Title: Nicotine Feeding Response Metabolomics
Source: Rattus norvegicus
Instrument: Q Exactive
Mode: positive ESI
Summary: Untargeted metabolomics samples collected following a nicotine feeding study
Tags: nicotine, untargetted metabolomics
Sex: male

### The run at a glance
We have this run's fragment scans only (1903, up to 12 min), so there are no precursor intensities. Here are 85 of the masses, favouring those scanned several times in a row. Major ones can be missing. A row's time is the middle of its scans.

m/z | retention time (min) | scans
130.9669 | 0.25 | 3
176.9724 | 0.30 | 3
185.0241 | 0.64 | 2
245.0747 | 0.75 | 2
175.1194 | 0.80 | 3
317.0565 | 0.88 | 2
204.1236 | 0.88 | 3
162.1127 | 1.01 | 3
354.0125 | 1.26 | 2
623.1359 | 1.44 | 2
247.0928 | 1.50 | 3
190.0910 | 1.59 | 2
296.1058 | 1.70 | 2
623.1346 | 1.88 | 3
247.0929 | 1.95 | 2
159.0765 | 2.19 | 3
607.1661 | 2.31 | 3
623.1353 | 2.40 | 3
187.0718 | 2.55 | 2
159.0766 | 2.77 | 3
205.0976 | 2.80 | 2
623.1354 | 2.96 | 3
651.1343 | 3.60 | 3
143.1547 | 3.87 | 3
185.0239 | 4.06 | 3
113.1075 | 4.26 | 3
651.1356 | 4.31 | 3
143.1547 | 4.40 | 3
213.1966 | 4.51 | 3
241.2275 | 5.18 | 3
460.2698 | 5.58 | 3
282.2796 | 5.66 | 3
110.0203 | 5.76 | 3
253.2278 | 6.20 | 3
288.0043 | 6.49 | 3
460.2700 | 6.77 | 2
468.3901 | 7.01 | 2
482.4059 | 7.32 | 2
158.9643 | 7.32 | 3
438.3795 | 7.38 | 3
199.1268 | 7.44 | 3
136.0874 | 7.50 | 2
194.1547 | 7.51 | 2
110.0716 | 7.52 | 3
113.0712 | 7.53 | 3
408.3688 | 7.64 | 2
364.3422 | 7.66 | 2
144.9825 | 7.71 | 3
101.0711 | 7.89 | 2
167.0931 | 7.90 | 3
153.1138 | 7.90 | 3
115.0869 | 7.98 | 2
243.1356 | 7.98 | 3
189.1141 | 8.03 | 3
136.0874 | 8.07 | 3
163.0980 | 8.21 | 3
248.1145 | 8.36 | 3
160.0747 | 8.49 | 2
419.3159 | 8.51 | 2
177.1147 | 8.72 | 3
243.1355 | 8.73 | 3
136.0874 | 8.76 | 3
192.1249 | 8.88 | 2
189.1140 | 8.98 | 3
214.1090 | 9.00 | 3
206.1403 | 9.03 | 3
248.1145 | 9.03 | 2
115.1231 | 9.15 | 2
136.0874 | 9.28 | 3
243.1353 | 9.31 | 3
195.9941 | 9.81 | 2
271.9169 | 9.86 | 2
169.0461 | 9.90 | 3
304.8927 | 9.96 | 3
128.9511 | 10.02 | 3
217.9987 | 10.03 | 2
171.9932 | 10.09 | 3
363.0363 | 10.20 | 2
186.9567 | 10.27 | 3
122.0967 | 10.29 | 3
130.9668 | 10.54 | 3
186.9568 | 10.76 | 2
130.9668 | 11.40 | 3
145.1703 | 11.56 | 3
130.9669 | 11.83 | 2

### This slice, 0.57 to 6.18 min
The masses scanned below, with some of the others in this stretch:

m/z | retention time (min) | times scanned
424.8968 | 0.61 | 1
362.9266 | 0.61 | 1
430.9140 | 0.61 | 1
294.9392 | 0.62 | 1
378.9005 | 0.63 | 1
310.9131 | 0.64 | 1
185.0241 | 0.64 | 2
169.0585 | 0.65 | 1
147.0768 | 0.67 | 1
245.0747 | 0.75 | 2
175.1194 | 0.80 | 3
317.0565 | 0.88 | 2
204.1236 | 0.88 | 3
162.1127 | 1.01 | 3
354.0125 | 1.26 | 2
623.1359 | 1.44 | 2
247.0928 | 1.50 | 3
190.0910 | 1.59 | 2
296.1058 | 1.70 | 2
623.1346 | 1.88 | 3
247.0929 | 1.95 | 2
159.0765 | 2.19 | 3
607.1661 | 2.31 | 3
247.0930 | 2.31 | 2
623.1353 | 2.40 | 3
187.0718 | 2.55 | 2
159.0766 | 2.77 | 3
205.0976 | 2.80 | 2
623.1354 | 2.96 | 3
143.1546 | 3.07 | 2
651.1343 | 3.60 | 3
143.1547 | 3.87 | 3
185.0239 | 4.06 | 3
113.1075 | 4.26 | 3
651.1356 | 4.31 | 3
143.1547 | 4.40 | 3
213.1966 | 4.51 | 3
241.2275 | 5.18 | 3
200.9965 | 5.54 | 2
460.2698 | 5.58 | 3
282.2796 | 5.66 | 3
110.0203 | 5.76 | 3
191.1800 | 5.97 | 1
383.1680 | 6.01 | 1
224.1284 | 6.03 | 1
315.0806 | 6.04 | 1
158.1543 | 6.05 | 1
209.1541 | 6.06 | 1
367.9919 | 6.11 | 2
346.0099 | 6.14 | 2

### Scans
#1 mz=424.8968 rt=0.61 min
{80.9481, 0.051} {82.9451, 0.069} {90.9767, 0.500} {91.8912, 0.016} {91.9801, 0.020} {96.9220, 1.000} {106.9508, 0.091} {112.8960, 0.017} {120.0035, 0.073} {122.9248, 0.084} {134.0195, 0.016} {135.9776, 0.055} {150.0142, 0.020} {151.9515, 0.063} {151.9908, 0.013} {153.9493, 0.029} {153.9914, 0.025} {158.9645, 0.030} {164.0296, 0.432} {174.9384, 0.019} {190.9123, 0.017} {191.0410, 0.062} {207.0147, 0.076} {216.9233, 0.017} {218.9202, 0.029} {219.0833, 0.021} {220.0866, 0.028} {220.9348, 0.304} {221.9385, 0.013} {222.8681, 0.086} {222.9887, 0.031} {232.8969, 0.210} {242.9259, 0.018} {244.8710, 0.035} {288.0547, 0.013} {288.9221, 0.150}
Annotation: Reads as inorganic or metal-containing ion.

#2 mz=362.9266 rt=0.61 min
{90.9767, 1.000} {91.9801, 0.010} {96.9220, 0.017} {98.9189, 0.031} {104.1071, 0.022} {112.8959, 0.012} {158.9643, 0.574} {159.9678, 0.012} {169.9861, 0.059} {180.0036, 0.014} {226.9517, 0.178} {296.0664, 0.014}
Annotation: Reads as salt cluster ion.

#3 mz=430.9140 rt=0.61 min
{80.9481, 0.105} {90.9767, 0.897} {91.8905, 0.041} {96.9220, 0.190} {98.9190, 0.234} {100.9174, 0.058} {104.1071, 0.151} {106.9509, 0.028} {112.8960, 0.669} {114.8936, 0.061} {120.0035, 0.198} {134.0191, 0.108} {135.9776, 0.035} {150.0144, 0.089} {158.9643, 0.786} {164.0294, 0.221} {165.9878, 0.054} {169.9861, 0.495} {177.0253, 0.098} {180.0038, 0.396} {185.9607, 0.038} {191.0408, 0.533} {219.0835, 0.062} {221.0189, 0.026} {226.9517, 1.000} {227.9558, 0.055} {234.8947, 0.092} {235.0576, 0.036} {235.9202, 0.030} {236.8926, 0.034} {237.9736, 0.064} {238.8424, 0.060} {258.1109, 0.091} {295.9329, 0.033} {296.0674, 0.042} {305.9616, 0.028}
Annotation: Reads as salt cluster ion.

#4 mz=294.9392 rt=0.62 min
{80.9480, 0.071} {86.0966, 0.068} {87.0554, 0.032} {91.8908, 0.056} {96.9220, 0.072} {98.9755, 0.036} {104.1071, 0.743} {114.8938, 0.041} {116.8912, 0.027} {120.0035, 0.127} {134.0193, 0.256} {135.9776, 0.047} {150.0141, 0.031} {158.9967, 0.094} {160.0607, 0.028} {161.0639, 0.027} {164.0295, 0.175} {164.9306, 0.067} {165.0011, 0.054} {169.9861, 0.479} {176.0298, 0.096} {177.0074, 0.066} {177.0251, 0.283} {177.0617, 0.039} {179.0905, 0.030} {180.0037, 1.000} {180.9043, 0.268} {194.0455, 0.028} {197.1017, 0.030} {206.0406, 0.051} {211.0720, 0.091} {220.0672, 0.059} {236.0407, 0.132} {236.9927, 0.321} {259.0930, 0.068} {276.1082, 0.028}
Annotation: Reads as salt cluster ion. A better scan would help confirm this.

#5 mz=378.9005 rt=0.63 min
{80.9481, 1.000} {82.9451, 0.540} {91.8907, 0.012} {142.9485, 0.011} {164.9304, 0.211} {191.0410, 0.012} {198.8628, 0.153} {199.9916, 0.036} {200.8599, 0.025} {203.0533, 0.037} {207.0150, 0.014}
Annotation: Reads as inorganic or metal-containing ion.

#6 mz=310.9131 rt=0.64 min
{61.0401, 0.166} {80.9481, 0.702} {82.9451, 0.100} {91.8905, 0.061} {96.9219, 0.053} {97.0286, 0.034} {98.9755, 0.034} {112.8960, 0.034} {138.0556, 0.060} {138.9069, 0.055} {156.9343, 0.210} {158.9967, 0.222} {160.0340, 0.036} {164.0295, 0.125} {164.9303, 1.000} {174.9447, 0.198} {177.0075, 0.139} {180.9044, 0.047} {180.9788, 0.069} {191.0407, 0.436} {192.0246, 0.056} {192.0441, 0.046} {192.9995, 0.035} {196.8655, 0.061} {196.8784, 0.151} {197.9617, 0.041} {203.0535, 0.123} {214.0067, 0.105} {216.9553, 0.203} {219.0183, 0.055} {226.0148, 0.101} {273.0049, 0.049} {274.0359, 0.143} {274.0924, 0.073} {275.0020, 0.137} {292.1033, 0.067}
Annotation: Reads as inorganic or metal-containing ion. A better scan would help confirm this.

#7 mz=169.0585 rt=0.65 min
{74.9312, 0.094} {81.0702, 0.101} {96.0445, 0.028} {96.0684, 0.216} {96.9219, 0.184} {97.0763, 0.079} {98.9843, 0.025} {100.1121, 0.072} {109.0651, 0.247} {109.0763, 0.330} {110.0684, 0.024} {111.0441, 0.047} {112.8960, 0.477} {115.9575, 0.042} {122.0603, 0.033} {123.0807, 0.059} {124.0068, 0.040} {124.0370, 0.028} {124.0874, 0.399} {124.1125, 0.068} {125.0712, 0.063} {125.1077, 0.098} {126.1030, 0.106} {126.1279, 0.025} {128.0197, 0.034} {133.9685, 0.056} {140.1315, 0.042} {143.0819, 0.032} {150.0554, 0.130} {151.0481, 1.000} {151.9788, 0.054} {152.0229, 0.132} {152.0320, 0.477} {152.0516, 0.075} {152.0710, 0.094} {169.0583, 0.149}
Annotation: Likely formula C5H10N2O3 ([M+Na]+, ion C5H10N2NaO3+).

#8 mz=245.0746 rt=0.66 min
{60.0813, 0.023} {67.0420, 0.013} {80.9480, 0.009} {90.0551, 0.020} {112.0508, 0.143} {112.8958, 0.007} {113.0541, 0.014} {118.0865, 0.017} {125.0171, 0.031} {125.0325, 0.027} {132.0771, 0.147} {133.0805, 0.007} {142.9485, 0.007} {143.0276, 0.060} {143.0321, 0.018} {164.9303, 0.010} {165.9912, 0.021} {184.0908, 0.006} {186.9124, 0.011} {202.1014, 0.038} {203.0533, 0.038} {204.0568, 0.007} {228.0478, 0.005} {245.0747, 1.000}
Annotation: The ion is C7H14N2NaO6+. This ion alone may not settle the call.

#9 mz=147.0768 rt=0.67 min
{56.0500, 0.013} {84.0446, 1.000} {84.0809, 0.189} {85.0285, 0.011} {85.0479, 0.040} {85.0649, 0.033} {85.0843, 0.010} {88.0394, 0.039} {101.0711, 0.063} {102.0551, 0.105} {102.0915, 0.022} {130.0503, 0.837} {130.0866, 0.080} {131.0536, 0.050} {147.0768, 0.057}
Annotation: Comes out with scan 7, and together they fit one molecule, C5H10N2O3, as [M+Na]+ there and [M+H]+ here. C5H10N2O3, seen as [M+H]+. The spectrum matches Glutamine, N=C(O)CCC(N)C(=O)O (MSI level 2). Class: Carboxylic acids and derivatives.
Peak assignments: 56.0500 C3H6N+; 84.0446 C4H6NO+; 85.0285 C4H5O2+; 101.0711 C4H9N2O+; 102.0551 C4H8NO2+; 130.0503 C5H8NO3+; 147.0768 C5H11N2O3+ precursor

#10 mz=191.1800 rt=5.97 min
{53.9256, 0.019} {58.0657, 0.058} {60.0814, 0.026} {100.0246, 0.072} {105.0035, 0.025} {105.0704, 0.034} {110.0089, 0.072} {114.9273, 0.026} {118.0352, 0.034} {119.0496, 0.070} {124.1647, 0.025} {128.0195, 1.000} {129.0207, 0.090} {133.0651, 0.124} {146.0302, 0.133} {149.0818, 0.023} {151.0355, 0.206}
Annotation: Best ion formula, uncertain: C14H23+. A better scan would help confirm this. Much of the strong signal is not assigned to this ion.

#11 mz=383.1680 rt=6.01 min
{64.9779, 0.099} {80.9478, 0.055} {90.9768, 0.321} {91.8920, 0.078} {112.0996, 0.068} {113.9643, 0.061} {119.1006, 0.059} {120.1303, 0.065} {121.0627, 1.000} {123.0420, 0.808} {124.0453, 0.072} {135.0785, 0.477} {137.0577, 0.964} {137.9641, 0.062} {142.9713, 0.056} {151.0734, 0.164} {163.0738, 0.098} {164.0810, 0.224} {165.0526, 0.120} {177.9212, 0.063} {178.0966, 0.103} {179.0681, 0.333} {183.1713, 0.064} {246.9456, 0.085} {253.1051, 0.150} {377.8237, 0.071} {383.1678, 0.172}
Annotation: Best ion formula, uncertain: C17H28NaO8+. This ion alone may not settle the call.
Peak assignments: 121.0627 C6H10NaO+; 123.0420 C5H8NaO2+; 135.0785 C7H12NaO+; 137.0577 C6H10NaO2+; 151.0734 C7H12NaO2+; 163.0738 C8H12NaO2+; 165.0526 C7H10NaO3+; 179.0681 C8H12NaO3+; 253.1051 C11H18NaO5+; 383.1678 C17H28NaO8+ precursor

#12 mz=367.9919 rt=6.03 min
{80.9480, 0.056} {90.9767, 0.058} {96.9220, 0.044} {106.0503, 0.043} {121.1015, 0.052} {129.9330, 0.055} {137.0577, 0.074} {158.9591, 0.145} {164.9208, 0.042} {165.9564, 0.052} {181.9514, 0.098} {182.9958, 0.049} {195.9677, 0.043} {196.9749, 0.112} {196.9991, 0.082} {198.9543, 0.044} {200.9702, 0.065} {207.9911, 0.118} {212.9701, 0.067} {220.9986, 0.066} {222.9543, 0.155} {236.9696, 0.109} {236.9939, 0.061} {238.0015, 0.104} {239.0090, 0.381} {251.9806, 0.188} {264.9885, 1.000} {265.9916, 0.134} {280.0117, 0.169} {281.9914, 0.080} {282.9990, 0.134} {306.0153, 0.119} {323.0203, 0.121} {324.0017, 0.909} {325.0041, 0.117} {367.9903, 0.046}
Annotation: Reads as metal adduct ion.

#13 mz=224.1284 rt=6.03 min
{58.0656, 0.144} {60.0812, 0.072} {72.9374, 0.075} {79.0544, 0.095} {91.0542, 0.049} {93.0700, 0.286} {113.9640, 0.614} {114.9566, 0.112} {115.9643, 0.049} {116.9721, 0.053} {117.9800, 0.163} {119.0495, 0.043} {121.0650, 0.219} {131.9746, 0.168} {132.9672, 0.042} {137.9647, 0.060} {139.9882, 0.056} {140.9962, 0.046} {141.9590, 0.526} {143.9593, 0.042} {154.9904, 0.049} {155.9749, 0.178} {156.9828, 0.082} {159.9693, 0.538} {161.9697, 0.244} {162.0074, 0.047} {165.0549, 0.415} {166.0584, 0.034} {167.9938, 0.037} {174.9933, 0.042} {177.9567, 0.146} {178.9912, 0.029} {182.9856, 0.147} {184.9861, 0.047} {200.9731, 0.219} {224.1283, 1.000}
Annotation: Best ion formula, uncertain: C12H18NO3+. This spectrum alone may not be enough to confirm it. Much of the strong signal is not assigned to this ion.

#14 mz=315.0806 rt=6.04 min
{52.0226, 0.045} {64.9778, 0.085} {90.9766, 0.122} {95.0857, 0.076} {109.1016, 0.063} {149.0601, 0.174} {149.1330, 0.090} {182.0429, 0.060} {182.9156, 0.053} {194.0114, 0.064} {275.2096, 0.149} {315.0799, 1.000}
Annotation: [M+Na]+ of C10H16N2O8, probably EDTA, O=C(O)CN(CCN(CC(=O)O)CC(=O)O)CC(=O)O.

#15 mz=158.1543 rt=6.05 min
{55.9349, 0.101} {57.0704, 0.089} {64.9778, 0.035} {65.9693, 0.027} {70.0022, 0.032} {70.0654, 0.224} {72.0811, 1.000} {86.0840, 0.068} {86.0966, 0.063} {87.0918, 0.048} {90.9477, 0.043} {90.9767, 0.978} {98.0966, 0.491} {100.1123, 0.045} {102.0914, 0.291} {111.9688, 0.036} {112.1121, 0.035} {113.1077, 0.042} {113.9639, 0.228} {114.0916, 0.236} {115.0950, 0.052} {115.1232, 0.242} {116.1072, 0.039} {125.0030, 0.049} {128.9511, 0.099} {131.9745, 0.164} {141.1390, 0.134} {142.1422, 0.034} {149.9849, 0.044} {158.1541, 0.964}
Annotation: Likely formula C9H19NO ([M+H]+, ion C9H20NO+).
Possible structures for C9H19NO [M+H]+ (probability): N-(2-methylpropyl)pentanamide, CCCCC(=O)NCC(C)C (0.11); 3-methyl-N-(2-methylpropyl)butanamide, CC(C)CNC(=O)CC(C)C (0.08); N,N-dibutylformamide, CCCCN(C=O)CCCC (0.04); other (0.77)
Peak assignments: 57.0704 C4H9+; 70.0654 C4H8N+; 72.0811 C4H10N+; 86.0966 C5H12N+; 98.0966 C6H12N+; 100.1123 C6H14N+; 102.0914 C5H12NO+; 114.0916 C6H12NO+; 158.1541 C9H20NO+ precursor

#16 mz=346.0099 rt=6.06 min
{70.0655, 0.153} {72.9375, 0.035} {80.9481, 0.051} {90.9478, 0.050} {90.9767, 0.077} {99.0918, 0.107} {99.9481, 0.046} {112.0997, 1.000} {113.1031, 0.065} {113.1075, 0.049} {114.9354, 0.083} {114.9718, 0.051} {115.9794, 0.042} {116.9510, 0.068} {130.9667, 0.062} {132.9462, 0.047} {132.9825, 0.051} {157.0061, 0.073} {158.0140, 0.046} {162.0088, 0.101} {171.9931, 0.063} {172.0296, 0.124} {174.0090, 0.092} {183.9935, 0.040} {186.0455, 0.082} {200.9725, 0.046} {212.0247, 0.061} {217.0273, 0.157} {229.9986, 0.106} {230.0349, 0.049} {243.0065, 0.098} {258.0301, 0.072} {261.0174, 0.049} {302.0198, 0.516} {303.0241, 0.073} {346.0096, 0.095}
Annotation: Neutral losses: CO2 to 302.0198. Small ions: 99.0918 C5H11N2+, 70.0655 C4H8N+. No confident formula. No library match.

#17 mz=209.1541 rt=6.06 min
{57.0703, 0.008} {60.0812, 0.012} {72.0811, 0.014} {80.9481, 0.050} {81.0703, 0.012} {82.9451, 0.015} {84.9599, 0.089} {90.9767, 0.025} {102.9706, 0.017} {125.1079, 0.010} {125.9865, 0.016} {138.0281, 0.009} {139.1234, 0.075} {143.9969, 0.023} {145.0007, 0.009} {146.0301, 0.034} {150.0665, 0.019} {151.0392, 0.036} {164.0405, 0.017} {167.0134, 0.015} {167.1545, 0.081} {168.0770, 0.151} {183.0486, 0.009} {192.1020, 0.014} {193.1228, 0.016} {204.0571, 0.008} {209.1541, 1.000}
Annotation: Best ion formula, uncertain: C13H21O2+. This spectrum alone may not be enough to confirm it.

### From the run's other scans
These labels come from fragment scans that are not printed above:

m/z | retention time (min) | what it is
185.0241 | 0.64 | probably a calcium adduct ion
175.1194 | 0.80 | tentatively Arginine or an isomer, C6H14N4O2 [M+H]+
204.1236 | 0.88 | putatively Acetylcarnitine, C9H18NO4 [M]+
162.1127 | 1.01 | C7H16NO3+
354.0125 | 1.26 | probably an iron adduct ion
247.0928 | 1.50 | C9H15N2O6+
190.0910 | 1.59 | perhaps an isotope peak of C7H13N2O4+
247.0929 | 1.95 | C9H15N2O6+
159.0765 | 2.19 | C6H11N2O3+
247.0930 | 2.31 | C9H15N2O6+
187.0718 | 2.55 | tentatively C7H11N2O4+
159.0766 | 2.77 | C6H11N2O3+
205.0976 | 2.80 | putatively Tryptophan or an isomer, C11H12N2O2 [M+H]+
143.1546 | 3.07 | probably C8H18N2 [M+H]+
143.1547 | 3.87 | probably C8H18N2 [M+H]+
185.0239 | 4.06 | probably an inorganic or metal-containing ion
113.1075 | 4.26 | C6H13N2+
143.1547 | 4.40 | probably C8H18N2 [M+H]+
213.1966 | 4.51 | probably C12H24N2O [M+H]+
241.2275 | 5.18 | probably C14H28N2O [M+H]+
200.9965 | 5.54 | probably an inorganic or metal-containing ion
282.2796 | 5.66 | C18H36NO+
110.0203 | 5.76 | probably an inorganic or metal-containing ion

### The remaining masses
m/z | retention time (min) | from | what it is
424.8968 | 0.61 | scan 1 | probably an inorganic or metal-containing ion
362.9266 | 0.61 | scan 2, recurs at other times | probably a salt cluster ion (perhaps background, or a peak's tail)
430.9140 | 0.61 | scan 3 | probably a salt cluster ion
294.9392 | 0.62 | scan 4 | probably a salt cluster ion
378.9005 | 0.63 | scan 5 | probably an inorganic or metal-containing ion
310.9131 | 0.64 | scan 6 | probably an inorganic or metal-containing ion
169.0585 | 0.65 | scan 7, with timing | probably [M+Na]+ of the molecule that gives 147.0768 (putatively Glutamine)
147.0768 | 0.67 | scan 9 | putatively Glutamine, C5H10N2O3 [M+H]+
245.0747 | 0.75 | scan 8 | probably C7H14N2NaO6+
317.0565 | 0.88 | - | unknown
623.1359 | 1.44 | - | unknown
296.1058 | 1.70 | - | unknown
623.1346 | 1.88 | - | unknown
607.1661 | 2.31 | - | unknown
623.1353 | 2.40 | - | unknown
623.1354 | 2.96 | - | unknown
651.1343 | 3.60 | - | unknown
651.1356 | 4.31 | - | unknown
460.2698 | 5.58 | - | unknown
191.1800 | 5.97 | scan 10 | tentatively C14H23+ (the spectrum may be mixed)
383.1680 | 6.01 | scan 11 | tentatively C17H28NaO8+
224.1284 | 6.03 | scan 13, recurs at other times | tentatively C12H18NO3+ (the spectrum may be mixed) (perhaps background, or a peak's tail)
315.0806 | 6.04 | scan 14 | likely EDTA, C10H16N2O8 [M+Na]+, usually a lab contaminant
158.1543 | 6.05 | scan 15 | probably C9H19NO [M+H]+
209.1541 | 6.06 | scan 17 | tentatively C13H21O2+
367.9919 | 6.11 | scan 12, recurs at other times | probably a metal adduct ion (perhaps background, or a peak's tail)
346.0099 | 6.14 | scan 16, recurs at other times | unknown (perhaps background, or a peak's tail)

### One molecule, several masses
- At 0.67 min, 2 masses probably come from one molecule, putatively Glutamine (C5H10N2O3): 147.0768 [M+H]+ and 169.0585 [M+Na]+.